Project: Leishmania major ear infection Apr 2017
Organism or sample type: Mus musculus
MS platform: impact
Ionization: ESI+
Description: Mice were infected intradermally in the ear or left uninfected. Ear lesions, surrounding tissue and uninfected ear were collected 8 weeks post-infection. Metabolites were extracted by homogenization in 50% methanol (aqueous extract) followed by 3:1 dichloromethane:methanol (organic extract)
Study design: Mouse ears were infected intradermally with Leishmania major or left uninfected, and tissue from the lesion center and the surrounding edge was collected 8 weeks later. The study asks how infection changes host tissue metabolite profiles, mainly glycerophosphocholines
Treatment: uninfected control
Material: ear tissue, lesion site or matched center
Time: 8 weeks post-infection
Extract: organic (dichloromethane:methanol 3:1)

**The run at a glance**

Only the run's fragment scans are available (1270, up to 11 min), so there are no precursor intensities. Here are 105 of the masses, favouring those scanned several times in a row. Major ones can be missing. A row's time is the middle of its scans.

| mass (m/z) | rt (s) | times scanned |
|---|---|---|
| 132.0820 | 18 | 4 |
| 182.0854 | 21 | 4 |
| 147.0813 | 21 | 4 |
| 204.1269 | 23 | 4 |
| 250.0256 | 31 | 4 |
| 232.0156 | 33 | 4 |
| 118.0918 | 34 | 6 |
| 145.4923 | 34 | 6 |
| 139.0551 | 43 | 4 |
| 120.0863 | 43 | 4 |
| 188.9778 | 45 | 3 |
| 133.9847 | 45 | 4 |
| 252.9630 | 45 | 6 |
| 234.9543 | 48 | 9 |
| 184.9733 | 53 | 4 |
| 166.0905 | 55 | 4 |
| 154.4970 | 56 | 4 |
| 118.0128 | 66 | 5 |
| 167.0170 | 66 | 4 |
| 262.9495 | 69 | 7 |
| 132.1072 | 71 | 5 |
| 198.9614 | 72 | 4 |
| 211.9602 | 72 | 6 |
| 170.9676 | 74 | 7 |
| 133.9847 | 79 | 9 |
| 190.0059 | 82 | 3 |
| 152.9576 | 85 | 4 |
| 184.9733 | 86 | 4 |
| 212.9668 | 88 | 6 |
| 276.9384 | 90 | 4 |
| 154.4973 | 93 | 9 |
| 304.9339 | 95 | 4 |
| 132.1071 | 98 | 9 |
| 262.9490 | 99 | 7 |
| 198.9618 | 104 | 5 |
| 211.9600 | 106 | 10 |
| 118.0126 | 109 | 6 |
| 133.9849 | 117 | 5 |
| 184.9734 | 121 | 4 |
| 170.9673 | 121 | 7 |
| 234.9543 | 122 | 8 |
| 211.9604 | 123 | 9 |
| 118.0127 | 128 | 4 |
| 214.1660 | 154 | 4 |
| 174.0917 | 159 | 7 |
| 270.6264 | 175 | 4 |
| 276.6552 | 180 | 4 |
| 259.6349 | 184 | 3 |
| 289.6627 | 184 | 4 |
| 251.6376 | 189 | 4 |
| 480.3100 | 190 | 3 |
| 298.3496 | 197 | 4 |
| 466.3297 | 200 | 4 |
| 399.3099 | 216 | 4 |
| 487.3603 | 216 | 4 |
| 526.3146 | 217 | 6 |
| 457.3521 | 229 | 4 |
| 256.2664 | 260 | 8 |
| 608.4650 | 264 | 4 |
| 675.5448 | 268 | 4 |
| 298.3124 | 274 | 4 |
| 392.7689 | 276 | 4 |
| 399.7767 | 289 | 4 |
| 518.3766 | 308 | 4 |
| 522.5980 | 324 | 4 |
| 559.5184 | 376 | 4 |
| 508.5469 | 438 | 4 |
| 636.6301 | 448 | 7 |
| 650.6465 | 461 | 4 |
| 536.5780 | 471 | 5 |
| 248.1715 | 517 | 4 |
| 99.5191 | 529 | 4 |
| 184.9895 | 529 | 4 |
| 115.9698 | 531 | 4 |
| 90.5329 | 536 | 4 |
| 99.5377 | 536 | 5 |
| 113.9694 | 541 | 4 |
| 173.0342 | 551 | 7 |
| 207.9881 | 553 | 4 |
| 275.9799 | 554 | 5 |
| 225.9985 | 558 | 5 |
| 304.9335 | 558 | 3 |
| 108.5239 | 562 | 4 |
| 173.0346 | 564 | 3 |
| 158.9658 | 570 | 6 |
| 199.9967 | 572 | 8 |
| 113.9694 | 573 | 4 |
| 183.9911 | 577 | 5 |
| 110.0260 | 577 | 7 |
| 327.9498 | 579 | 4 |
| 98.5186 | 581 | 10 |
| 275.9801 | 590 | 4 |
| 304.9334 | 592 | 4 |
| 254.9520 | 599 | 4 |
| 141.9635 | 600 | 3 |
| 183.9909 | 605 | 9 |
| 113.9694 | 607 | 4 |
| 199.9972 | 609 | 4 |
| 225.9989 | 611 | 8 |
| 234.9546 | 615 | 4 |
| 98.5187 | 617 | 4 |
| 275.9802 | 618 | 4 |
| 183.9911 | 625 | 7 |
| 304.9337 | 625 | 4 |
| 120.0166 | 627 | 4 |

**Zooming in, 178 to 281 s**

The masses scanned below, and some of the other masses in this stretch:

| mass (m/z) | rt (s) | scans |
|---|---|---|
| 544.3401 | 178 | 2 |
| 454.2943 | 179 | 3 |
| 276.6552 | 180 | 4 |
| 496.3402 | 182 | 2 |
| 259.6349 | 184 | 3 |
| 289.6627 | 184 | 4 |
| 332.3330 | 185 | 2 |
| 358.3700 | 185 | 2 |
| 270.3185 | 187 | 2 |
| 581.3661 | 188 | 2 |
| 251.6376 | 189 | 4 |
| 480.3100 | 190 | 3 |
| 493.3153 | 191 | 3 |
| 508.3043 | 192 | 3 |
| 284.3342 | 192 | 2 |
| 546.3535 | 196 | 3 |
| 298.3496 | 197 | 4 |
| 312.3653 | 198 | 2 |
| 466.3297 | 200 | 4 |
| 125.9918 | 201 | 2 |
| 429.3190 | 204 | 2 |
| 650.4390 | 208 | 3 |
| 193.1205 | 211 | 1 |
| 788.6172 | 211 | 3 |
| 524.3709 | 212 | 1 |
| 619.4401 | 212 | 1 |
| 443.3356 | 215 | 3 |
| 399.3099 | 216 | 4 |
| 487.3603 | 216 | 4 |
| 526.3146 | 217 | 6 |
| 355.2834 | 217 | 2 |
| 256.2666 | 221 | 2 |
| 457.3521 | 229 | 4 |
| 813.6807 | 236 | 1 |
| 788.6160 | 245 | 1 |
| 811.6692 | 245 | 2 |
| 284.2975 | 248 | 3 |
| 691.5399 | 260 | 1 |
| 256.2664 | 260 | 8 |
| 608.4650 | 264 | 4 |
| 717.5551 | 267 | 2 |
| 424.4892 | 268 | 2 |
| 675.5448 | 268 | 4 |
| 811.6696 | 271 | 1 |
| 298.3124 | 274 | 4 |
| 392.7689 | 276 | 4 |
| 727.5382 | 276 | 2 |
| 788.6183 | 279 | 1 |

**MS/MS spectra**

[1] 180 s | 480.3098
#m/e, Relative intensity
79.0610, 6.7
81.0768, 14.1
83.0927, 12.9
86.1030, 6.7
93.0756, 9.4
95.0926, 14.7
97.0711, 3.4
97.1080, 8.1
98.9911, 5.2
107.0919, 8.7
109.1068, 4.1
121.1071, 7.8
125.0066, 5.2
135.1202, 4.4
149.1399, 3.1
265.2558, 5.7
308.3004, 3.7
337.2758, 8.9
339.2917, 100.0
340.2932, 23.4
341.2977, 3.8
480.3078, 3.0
Lipid: LPE 18:1 (C23H46NO7P, [M+H]+).
Annotated peaks:
337.2758 C21H37O3+
339.2917 C21H39O3+
480.3078 precursor

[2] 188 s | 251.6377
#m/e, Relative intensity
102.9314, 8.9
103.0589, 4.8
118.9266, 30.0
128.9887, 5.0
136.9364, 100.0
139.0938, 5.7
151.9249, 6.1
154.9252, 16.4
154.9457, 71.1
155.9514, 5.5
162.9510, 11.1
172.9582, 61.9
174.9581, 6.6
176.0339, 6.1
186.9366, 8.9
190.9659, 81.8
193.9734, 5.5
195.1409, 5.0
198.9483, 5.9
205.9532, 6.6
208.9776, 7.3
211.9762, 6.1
Reads as inorganic or metal-containing ion.

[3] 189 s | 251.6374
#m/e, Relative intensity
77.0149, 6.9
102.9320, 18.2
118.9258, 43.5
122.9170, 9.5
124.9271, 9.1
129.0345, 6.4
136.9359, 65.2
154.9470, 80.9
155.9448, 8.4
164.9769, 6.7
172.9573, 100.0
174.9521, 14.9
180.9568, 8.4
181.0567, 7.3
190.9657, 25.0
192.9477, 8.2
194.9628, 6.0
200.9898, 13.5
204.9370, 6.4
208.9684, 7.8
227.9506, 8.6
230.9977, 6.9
Reads as inorganic or metal-containing ion.

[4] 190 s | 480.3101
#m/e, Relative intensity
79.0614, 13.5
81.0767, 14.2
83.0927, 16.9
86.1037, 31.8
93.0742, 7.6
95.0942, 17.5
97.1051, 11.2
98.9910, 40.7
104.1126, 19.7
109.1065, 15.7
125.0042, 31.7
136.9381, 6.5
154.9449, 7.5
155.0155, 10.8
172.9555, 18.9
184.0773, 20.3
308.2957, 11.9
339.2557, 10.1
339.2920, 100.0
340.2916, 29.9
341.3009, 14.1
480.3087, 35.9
Tentative composition C23H47NO7P+.

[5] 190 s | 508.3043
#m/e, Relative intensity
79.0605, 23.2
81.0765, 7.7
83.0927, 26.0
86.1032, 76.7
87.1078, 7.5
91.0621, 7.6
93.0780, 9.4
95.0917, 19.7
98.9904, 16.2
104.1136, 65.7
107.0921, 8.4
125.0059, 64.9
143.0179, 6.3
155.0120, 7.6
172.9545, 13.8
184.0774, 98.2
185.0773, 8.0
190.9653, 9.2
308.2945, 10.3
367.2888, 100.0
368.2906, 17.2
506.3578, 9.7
The ion is C24H47NO8P+. Some main peaks are unassigned, so the spectrum may be mixed.

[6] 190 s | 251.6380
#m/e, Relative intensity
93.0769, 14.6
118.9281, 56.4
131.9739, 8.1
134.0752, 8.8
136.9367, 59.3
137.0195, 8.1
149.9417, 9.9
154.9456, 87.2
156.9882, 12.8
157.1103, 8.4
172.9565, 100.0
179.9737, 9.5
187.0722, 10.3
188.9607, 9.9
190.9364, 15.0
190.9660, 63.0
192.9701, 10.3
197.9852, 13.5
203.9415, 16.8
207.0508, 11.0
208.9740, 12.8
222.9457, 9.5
Reads as inorganic or metal-containing ion.

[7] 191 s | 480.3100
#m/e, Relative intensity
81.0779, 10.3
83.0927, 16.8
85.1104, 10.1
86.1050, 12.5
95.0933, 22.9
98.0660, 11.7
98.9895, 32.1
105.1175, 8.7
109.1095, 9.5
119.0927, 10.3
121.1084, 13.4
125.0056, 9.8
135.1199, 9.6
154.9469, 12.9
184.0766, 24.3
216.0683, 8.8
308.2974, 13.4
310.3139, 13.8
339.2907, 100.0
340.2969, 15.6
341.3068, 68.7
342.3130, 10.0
Tentative composition C23H47NO7P+. Likely class: Glycerophospholipids.
Annotated peaks:
184.0766 C12H10NO+
308.2974 C20H38NO+
339.2907 C21H39O3+
341.3068 C21H41O3+

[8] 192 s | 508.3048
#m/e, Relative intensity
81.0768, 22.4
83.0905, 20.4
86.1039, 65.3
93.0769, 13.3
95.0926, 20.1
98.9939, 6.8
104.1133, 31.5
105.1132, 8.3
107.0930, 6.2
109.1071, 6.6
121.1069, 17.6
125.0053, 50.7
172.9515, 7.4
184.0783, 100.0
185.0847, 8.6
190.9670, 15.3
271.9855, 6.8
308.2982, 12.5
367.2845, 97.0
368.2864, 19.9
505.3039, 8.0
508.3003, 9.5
The ion is C24H47NO8P+. Some main peaks are unassigned, so the spectrum may be mixed.

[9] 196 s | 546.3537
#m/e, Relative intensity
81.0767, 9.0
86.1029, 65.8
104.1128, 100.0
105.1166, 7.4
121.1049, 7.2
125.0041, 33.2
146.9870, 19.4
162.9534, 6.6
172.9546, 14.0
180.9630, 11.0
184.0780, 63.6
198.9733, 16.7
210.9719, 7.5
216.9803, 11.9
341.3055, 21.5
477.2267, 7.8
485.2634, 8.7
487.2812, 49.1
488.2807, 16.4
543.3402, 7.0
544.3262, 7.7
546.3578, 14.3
Tentative composition C26H54NNaO7P+.

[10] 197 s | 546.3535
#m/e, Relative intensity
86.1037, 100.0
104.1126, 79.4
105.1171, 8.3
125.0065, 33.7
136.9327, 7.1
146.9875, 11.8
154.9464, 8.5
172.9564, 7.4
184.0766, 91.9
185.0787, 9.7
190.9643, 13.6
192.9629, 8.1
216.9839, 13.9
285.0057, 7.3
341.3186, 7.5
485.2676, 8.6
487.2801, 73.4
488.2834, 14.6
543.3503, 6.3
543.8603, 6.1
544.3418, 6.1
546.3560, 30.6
Tentative composition C26H54NNaO7P+. Some main peaks are unassigned, so the spectrum may be mixed.

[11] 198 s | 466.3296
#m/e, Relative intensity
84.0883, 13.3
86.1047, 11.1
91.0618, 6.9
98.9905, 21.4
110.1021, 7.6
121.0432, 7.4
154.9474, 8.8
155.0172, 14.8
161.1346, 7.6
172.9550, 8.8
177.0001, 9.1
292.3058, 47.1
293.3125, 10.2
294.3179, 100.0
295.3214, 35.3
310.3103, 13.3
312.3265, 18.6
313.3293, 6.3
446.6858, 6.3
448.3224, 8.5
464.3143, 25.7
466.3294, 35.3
The ion is C23H49NO6P+. Likely class: Glycerophospholipids.
Annotated peaks:
294.3179 C20H40N+
310.3103 C20H40NO+
312.3265 C20H42NO+
448.3224 C23H47NO5P+ (loss of H2O)
466.3294 precursor

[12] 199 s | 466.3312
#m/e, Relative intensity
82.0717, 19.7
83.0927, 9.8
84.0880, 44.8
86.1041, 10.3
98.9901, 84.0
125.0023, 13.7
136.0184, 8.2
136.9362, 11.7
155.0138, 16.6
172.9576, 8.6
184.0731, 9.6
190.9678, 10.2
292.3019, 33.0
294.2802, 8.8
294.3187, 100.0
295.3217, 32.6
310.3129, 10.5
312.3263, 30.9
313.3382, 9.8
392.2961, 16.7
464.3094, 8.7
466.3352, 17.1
The ion is C23H49NO6P+. This scan alone may not settle the call.

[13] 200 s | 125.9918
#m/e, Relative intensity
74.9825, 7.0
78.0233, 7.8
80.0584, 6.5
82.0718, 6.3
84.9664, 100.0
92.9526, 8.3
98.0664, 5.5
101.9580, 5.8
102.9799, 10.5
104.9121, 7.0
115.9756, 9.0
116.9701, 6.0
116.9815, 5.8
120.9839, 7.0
Reads as inorganic or metal-containing ion. This scan alone may not settle the call.

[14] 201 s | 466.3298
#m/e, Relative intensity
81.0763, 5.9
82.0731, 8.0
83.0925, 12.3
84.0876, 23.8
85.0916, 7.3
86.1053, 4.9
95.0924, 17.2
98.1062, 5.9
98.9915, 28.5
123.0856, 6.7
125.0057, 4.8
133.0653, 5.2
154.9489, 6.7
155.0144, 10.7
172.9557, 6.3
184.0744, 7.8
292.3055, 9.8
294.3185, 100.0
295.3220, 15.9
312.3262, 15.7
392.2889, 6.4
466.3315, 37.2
Likely the lipid LPE O-18:1 (C23H48NO6P, [M+H]+).
Annotated peaks:
133.0653 C9H9O+
294.3185 C20H40N+
312.3262 C20H42NO+
466.3315 precursor

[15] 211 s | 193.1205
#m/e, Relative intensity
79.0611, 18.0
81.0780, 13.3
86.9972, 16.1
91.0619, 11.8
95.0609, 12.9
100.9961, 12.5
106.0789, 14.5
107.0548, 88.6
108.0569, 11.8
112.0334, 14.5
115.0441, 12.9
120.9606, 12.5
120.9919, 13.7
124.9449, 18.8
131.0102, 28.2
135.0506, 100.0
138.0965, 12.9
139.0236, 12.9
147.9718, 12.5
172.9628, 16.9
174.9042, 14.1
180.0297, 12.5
Unknown.

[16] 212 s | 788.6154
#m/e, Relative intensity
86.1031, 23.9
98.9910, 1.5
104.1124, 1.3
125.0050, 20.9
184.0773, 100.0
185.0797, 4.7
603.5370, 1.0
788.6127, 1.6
Ion C44H87NO8P+, likely [M+H]+ of C44H86NO8P; structure open.
Annotated peaks:
184.0773 C12H10NO+
788.6127 precursor

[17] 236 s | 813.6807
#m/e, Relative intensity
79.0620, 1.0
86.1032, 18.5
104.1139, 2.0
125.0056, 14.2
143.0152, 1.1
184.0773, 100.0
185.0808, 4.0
[M+H]+ of SM 42:2;O2, C47H93N2O6P. This scan alone may not settle the call.
Annotated peaks:
184.0773 C12H10NO+

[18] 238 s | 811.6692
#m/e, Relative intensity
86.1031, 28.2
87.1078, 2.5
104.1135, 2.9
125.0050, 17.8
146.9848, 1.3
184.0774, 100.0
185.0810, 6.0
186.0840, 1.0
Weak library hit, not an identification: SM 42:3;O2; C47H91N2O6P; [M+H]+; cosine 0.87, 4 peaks.

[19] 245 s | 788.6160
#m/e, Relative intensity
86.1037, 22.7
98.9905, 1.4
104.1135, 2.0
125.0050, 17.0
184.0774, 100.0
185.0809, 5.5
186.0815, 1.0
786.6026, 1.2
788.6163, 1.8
Ion C44H87NO8P+, likely [M+H]+ of C44H86NO8P; structure open. Likely class: Glycerophospholipids.
Annotated peaks:
184.0774 C12H10NO+
788.6163 precursor

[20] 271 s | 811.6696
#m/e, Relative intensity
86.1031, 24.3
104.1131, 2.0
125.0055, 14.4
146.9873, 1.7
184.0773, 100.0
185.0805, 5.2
Ion C47H92N2O6P+, likely [M+H]+ of C47H91N2O6P; structure open.
Annotated peaks:
184.0773 C12H10NO+

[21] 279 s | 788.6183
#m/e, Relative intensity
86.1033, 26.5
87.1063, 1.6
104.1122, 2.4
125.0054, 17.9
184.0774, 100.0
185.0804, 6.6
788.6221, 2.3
Ion C44H87NO8P+, likely [M+H]+ of C44H86NO8P; structure open.
Annotated peaks:
184.0774 C12H10NO+
788.6221 precursor

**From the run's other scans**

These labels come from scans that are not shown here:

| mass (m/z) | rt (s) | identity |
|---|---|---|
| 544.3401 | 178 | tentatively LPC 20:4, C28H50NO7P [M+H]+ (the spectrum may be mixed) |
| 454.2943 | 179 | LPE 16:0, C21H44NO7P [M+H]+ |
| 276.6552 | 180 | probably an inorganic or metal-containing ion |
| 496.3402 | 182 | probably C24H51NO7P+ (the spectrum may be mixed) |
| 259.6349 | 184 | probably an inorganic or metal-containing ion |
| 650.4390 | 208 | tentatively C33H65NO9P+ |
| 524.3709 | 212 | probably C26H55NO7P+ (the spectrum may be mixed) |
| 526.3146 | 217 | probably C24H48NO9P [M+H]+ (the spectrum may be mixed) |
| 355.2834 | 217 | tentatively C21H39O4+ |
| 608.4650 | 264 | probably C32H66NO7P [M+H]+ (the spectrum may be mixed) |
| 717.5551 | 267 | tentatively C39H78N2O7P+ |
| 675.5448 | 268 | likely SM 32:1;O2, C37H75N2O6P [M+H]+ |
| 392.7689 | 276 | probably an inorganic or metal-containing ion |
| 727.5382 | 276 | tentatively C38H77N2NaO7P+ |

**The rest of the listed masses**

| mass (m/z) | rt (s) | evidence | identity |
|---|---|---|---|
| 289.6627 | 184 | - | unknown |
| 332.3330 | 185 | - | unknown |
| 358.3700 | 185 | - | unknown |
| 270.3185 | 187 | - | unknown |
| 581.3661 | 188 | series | likely an ethoxylated polymer, in a series with steps of C2H4O |
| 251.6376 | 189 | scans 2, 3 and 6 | probably an inorganic or metal-containing ion |
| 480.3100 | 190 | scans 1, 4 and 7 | LPE 18:1, C23H46NO7P [M+H]+ |
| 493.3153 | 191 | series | likely an ethoxylated polymer, in a series with steps of C2H4O |
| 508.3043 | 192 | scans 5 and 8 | probably C24H47NO8P+ (the spectrum may be mixed) |
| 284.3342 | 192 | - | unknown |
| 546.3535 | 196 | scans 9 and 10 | tentatively C26H54NNaO7P+ |
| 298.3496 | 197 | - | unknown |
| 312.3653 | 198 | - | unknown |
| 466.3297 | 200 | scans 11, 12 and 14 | likely LPE O-18:1, C23H48NO6P [M+H]+ |
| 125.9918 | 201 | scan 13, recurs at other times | probably an inorganic or metal-containing ion (perhaps background, or a peak's tail) |
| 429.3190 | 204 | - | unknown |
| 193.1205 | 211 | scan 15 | unknown |
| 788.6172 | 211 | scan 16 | probably C44H86NO8P [M+H]+ |
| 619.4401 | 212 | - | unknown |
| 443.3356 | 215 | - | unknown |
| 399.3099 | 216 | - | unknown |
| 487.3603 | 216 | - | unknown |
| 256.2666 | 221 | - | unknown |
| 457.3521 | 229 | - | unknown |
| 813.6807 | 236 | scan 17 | likely SM 42:2;O2, C47H93N2O6P [M+H]+ |
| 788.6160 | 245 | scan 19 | probably C44H86NO8P [M+H]+ |
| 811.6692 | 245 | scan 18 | unknown |
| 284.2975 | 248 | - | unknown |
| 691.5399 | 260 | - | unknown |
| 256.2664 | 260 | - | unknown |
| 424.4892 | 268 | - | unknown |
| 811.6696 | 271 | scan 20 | probably C47H91N2O6P [M+H]+ |
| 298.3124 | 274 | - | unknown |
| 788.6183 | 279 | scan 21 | probably C44H86NO8P [M+H]+ |